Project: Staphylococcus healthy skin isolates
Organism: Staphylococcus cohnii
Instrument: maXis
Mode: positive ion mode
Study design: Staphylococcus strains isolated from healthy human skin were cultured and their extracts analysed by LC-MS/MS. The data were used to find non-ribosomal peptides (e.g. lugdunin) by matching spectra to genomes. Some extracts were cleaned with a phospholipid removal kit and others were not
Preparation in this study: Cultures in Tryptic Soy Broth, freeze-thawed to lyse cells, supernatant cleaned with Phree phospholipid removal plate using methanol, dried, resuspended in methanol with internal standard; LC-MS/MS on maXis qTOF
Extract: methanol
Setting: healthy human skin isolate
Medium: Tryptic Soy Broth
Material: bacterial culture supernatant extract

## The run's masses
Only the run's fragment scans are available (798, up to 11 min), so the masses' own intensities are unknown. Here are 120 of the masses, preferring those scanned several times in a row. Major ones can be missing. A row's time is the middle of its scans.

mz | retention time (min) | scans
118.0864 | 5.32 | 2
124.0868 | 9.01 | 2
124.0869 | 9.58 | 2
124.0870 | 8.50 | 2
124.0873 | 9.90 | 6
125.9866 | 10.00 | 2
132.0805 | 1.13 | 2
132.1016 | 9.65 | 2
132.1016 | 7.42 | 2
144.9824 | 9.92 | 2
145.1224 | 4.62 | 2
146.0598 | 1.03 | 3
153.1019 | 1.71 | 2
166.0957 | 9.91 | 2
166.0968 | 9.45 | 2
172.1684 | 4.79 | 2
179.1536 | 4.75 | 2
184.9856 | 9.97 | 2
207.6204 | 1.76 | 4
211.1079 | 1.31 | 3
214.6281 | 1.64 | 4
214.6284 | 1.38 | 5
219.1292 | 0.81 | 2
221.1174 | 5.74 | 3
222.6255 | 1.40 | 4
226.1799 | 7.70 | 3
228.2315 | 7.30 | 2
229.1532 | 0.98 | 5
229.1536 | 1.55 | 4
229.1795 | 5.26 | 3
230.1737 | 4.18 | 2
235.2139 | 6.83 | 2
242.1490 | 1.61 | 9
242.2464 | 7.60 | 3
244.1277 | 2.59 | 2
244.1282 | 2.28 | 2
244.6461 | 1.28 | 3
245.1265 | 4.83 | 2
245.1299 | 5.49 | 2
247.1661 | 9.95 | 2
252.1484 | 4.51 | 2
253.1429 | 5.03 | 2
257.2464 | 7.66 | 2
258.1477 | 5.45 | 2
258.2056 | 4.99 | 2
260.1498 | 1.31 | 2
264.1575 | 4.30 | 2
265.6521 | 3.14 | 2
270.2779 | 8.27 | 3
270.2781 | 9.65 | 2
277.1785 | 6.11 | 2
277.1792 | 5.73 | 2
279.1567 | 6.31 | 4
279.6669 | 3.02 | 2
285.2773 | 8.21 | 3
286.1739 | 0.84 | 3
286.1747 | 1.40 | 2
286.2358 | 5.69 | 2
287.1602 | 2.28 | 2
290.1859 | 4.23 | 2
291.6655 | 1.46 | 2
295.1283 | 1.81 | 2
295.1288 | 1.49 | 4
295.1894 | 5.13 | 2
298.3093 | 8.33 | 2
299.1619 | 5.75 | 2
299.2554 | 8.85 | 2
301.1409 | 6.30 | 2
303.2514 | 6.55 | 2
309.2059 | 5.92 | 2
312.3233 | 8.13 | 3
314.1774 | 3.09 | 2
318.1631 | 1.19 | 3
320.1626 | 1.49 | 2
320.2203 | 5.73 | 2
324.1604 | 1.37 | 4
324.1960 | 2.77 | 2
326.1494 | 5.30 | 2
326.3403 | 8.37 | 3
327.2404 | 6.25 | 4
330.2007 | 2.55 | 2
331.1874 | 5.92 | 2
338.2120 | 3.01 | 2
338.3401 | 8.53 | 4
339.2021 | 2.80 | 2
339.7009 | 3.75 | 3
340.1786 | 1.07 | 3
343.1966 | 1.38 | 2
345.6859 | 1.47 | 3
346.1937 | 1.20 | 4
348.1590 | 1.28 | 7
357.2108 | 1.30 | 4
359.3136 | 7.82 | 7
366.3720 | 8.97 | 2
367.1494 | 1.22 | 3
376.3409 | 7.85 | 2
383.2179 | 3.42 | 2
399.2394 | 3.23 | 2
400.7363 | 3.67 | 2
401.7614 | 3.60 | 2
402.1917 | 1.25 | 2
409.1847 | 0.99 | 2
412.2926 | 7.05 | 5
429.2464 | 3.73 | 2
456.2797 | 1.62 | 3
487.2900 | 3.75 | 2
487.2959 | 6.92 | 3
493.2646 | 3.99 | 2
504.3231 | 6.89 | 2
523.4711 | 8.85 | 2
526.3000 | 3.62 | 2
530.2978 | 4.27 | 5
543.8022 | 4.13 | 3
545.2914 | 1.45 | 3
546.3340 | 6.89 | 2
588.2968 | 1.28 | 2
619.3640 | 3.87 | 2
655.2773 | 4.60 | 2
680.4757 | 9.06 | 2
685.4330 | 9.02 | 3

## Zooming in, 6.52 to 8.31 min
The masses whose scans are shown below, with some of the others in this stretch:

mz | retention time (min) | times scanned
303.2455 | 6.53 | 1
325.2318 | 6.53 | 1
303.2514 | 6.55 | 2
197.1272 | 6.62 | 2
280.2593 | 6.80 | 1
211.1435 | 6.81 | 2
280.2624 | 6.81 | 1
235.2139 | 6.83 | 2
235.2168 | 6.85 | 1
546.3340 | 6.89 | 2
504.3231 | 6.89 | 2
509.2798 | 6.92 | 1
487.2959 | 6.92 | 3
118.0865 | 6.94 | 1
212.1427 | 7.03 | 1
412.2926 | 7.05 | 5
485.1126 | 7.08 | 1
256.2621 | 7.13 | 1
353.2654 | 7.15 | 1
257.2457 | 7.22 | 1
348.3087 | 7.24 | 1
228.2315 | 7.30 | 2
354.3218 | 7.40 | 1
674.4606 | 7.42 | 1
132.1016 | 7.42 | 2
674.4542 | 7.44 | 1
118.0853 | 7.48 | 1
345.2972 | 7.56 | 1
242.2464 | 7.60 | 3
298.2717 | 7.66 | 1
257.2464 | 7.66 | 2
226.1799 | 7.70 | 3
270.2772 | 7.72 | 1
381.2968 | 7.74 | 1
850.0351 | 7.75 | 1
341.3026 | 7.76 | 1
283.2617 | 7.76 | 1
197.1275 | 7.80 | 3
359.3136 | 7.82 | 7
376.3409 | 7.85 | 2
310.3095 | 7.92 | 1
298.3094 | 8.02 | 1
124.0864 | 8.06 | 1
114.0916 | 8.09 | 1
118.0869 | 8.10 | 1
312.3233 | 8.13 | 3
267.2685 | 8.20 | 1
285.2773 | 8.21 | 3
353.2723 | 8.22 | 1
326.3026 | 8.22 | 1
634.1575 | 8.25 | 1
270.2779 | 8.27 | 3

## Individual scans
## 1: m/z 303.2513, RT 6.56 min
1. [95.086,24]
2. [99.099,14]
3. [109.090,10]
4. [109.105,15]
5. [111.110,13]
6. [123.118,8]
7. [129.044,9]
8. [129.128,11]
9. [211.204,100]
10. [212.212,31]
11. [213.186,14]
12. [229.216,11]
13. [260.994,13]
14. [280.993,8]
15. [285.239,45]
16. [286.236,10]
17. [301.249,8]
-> Tentatively the lipid MG 14:0 (C17H34O4, [M+H]+).
Assigned peaks: 285.239: C17H33O3+; 229.216: C14H29O2+; 213.186: C13H25O2+; 211.204: C14H27O+; 129.128: C8H17O+; 123.118: C9H15+; 95.086: C7H11+

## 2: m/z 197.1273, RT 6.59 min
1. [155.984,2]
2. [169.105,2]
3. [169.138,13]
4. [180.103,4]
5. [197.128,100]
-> Composition C10H17N2O2+; not identified further. This scan alone may not settle the call.

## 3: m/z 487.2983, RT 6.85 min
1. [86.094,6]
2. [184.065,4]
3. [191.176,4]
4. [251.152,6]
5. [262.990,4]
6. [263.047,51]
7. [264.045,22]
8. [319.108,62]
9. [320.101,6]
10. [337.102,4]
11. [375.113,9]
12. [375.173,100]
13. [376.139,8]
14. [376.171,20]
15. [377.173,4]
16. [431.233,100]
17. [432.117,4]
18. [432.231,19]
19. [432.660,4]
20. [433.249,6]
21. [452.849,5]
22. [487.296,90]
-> [M+H]+ of C29H43O4P; best candidate, uncertain: CC(C)(C)c1cc2c(c(C(C)(C)C)c1)OP(=O)(O)Oc1c(cc(C(C)(C)C)cc1C(C)(C)C)C2.
Assigned peaks: 487.296: precursor; 433.249: C25H38O4P+; 431.233: C25H36O4P+; 375.173: C21H28O4P+; 319.108: C17H20O4P+
Chance of each structure for C29H43O4P [M+H]+: 54% CC(C)(C)c1cc2c(c(C(C)(C)C)c1)OP(=O)(O)Oc1c(cc(C(C)(C)C)cc1C(C)(C)C)C2; 3% COP1(=O)Oc2c(cc(C(C)(C)C)cc2C(C)(C)C)-c2cc(C(C)(C)C)cc(C(C)(C)C)c2O1; 3% CC(C)(C)c1cc(C(C)(C)C)c2cc1Cc1cc(c(C(C)(C)C)cc1C(C)(C)C)OP(=O)(O)O2; 40% other

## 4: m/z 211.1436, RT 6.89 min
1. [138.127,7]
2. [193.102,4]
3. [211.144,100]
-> Tentative composition C11H19N2O2+. This scan alone may not settle the call.
Assigned peaks: 211.144: precursor; 138.127: C9H16N+

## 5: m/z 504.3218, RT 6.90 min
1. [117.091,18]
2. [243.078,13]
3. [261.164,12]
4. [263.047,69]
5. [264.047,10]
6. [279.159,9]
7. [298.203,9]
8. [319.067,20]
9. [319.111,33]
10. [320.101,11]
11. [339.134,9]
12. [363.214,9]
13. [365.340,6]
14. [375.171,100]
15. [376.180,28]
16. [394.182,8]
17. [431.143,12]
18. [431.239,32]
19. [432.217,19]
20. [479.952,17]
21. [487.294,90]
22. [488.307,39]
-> Elutes with scan 3, and the two masses fit one molecule, C29H43O4P, as [M+H]+ there and [M+NH4]+ here. That would make the ion C29H47NO4P+.
Assigned peaks: 487.294: C29H44O4P+; 375.171: C21H28O4P+; 320.101: C16H19NO4P+; 319.111: C17H20O4P+
Chance of each structure for C29H43O4P [M+NH4]+: 47% CC(C)(C)c1cc2c(c(C(C)(C)C)c1)OP(=O)(O)Oc1c(cc(C(C)(C)C)cc1C(C)(C)C)C2; 53% other

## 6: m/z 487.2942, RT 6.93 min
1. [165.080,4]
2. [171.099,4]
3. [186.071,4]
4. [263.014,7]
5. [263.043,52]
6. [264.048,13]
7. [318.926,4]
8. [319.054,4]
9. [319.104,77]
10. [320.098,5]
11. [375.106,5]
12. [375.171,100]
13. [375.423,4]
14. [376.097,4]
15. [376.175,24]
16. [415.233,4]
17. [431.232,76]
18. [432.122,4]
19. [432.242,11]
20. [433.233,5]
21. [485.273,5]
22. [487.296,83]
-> Tentative composition C29H44O4P+. This scan alone may not settle the call.
Assigned peaks: 487.296: precursor; 431.232: C25H36O4P+; 375.171: C21H28O4P+
Chance of each structure for C29H43O4P [M+H]+: 24% CC(C)(C)c1cc2c(c(C(C)(C)C)c1)OP(=O)(O)Oc1c(cc(C(C)(C)C)cc1C(C)(C)C)C2; 76% other

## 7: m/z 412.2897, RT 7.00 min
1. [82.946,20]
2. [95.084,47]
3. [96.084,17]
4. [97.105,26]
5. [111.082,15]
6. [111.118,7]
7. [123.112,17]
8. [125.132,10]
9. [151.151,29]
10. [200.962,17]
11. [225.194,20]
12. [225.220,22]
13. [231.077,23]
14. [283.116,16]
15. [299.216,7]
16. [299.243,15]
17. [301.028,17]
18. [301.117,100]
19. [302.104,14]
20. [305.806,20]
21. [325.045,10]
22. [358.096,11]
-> Low-mass fragments fit 125.132 C9H17+, 111.118 C8H15+, 111.082 C7H11O+.

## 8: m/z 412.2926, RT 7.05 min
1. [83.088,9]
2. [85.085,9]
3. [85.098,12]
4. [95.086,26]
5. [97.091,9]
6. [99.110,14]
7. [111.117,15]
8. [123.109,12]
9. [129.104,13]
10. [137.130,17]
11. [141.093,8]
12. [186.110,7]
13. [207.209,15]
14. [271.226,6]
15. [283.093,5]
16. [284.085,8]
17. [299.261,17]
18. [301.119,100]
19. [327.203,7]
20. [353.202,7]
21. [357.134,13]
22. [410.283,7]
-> Low-mass fragments fit 111.117 C8H15+, 95.086 C7H11+.

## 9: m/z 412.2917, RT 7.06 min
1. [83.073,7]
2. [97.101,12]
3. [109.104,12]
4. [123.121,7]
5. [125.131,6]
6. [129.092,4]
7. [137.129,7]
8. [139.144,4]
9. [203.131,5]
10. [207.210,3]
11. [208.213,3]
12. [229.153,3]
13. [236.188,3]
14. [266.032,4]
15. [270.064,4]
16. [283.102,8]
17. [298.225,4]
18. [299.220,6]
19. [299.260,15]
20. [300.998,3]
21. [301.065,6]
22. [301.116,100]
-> Low-mass fragments fit 125.131 C9H17+, 97.101 C7H13+.

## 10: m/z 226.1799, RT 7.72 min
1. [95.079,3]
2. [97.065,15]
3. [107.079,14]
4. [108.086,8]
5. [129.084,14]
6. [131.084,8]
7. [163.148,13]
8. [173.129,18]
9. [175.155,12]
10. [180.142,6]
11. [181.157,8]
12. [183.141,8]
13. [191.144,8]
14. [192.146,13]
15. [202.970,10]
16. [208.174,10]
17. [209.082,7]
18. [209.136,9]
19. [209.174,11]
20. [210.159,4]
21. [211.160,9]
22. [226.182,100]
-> Composition C13H24NO2+; not identified further. This scan alone may not settle the call.

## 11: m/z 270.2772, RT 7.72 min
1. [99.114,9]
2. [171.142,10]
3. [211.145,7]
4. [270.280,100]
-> Tentative composition C17H36NO+. This scan alone may not settle the call.

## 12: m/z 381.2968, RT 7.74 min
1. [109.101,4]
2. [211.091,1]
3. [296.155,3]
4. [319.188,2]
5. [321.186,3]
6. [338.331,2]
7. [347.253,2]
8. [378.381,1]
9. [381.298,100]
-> Composition C21H42NaO4+; not identified further. This ion alone may not settle the call.

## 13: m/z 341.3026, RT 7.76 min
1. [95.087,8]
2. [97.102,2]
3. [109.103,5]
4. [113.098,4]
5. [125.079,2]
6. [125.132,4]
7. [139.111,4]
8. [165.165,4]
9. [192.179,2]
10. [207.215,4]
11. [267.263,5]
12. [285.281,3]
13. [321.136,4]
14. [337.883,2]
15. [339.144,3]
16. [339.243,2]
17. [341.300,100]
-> Tentative composition C21H41O3+. This scan alone may not settle the call.
Assigned peaks: 285.281: C18H37O2+; 165.165: C12H21+; 139.111: C9H15O+; 125.132: C9H17+; 113.098: C7H13O+; 97.102: C7H13+; 95.087: C7H11+

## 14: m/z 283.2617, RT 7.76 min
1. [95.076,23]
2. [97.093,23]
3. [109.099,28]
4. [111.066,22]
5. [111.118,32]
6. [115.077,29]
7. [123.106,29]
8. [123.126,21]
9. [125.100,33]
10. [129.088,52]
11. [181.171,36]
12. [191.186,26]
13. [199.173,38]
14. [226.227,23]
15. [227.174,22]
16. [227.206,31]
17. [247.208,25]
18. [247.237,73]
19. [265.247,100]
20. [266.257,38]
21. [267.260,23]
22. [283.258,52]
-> Low-mass fragments fit 111.118 C8H15+.

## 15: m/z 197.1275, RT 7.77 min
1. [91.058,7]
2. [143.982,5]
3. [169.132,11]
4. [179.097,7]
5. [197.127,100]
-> Tentative composition C10H17N2O2+.

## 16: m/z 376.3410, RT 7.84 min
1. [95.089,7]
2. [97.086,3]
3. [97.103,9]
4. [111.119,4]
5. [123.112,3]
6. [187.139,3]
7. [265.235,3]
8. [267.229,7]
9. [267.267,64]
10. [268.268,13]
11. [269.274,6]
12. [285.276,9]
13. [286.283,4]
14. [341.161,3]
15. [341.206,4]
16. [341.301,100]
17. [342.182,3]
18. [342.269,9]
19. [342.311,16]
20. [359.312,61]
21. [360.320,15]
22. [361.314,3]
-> Probably MG 18:0, C21H42O4, as [M+NH4]+.
Assigned peaks: 359.312: C21H43O4+; 341.301: C21H41O3+; 285.276: C18H37O2+; 267.267: C18H35O+; 97.103: C7H13+

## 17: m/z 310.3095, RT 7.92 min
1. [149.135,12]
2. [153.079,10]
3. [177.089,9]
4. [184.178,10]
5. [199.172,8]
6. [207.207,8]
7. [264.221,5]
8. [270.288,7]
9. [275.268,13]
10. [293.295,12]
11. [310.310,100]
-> Tentative composition C20H40NO+. This scan alone may not settle the call.

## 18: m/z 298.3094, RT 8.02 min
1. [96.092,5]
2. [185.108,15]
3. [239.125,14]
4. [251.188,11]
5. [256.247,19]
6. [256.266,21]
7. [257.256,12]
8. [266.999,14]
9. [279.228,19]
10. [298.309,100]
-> Tentative composition C19H40NO+.

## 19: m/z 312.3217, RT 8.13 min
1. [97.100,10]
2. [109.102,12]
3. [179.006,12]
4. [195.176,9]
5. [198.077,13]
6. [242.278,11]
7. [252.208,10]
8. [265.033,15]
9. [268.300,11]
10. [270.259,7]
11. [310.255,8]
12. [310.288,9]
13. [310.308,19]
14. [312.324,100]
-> Tentative composition C20H42NO+. This scan alone may not settle the call.

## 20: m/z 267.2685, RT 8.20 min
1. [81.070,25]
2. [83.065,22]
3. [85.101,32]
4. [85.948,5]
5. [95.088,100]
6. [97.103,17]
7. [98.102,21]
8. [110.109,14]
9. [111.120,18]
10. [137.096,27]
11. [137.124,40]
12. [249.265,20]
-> Composition C18H35O+; not identified further. This scan alone may not settle the call. Some main peaks are unassigned, so the spectrum may be mixed.

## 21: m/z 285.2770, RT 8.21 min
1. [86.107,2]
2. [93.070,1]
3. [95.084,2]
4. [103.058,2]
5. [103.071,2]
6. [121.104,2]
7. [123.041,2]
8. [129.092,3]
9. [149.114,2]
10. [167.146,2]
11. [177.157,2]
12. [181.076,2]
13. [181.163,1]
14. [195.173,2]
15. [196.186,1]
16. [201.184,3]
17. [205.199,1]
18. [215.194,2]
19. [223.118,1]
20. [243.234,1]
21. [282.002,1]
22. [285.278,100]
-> Tentative composition C18H37O2+.

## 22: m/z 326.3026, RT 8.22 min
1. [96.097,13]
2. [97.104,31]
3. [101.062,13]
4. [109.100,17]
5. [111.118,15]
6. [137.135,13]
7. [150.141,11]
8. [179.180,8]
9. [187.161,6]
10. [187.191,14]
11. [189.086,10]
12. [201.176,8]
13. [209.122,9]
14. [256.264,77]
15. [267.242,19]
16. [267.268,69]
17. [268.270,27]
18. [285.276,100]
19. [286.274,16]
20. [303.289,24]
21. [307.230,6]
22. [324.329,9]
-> Tentative composition C20H40NO2+.
Assigned peaks: 286.274: C17H36NO2+; 285.276: C18H37O2+; 267.268: C18H35O+; 256.264: C16H34NO+; 179.180: C13H23+; 111.118: C8H15+; 109.100: C8H13+

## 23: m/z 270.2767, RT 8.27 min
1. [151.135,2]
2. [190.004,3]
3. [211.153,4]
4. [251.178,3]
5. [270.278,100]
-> Tentative composition C17H36NO+. This scan alone may not settle the call.

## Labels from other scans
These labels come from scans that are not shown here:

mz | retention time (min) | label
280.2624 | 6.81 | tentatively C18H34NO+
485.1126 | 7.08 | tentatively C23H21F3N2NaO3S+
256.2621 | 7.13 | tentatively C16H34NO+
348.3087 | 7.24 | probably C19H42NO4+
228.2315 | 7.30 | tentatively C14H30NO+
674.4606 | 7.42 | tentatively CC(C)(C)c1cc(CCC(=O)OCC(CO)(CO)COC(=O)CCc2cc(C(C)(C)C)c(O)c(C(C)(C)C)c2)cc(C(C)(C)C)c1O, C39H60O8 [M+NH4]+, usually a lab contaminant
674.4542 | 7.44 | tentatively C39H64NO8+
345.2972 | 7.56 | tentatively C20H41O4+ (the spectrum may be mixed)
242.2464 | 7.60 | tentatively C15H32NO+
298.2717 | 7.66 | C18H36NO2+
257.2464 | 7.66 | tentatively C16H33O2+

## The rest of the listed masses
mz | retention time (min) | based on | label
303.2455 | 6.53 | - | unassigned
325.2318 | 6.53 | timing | probably [M+Na]+ of the molecule that gives 303.2514 (tentatively MG 14:0)
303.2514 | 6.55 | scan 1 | tentatively MG 14:0, C17H34O4 [M+H]+
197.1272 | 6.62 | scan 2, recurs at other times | probably C10H17N2O2+ (perhaps background, or a peak's tail)
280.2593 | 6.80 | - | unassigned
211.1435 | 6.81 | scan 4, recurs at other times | tentatively C11H19N2O2+ (perhaps background, or a peak's tail)
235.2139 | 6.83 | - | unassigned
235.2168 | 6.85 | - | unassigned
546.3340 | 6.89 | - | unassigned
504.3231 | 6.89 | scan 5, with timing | probably [M+NH4]+ of the molecule that gives 487.2959 (C29H43O4P), usually a lab contaminant
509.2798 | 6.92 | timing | probably [M+Na]+ of the molecule that gives 487.2959 (C29H43O4P), usually a lab contaminant
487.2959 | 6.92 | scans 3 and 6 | tentatively CC(C)(C)c1cc2c(c(C(C)(C)C)c1)OP(=O)(O)Oc1c(cc(C(C)(C)C)cc1C(C)(C)C)C2, C29H43O4P [M+H]+, usually a lab contaminant
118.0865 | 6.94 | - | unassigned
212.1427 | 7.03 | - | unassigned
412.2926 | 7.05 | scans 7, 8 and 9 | unassigned
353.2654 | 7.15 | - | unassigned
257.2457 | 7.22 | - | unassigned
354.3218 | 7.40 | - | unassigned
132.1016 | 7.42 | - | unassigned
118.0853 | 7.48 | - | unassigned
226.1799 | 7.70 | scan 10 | probably C13H24NO2+
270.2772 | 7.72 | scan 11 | tentatively C17H36NO+
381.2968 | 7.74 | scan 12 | probably C21H42NaO4+
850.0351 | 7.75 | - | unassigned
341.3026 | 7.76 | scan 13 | tentatively C21H41O3+
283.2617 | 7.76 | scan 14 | unassigned
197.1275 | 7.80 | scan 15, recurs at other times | tentatively C10H17N2O2+ (perhaps background, or a peak's tail)
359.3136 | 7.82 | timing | probably [M+H]+ of the molecule that gives 376.3409 (likely MG 18:0)
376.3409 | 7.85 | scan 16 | likely MG 18:0, C21H42O4 [M+NH4]+
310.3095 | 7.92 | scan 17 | tentatively C20H40NO+
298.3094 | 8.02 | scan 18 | tentatively C19H40NO+
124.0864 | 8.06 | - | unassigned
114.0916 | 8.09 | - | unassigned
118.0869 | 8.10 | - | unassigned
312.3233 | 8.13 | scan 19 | tentatively C20H42NO+
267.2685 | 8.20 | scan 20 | probably C18H35O+ (the spectrum may be mixed)
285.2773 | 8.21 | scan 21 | tentatively C18H37O2+
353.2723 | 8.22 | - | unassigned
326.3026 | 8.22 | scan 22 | tentatively C20H40NO2+
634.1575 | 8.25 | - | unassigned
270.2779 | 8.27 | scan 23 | tentatively C17H36NO+

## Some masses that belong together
- At 6.55 min, 2 masses probably come from one molecule, tentatively MG 14:0 (C17H34O4): 303.2514 [M+H]+ and 325.2318 [M+Na]+.
- At 6.92 min, 3 masses probably come from one molecule, tentatively CC(C)(C)c1cc2c(c(C(C)(C)C)c1)OP(=O)(O)Oc1c(cc(C(C)(C)C)cc1C(C)(C)C)C2 (C29H43O4P), usually a lab contaminant: 487.2959 [M+H]+, 509.2798 [M+Na]+ and 504.3231 [M+NH4]+.
- At 7.85 min, 2 masses probably come from one molecule, likely MG 18:0 (C21H42O4): 376.3409 [M+NH4]+ and 359.3136 [M+H]+.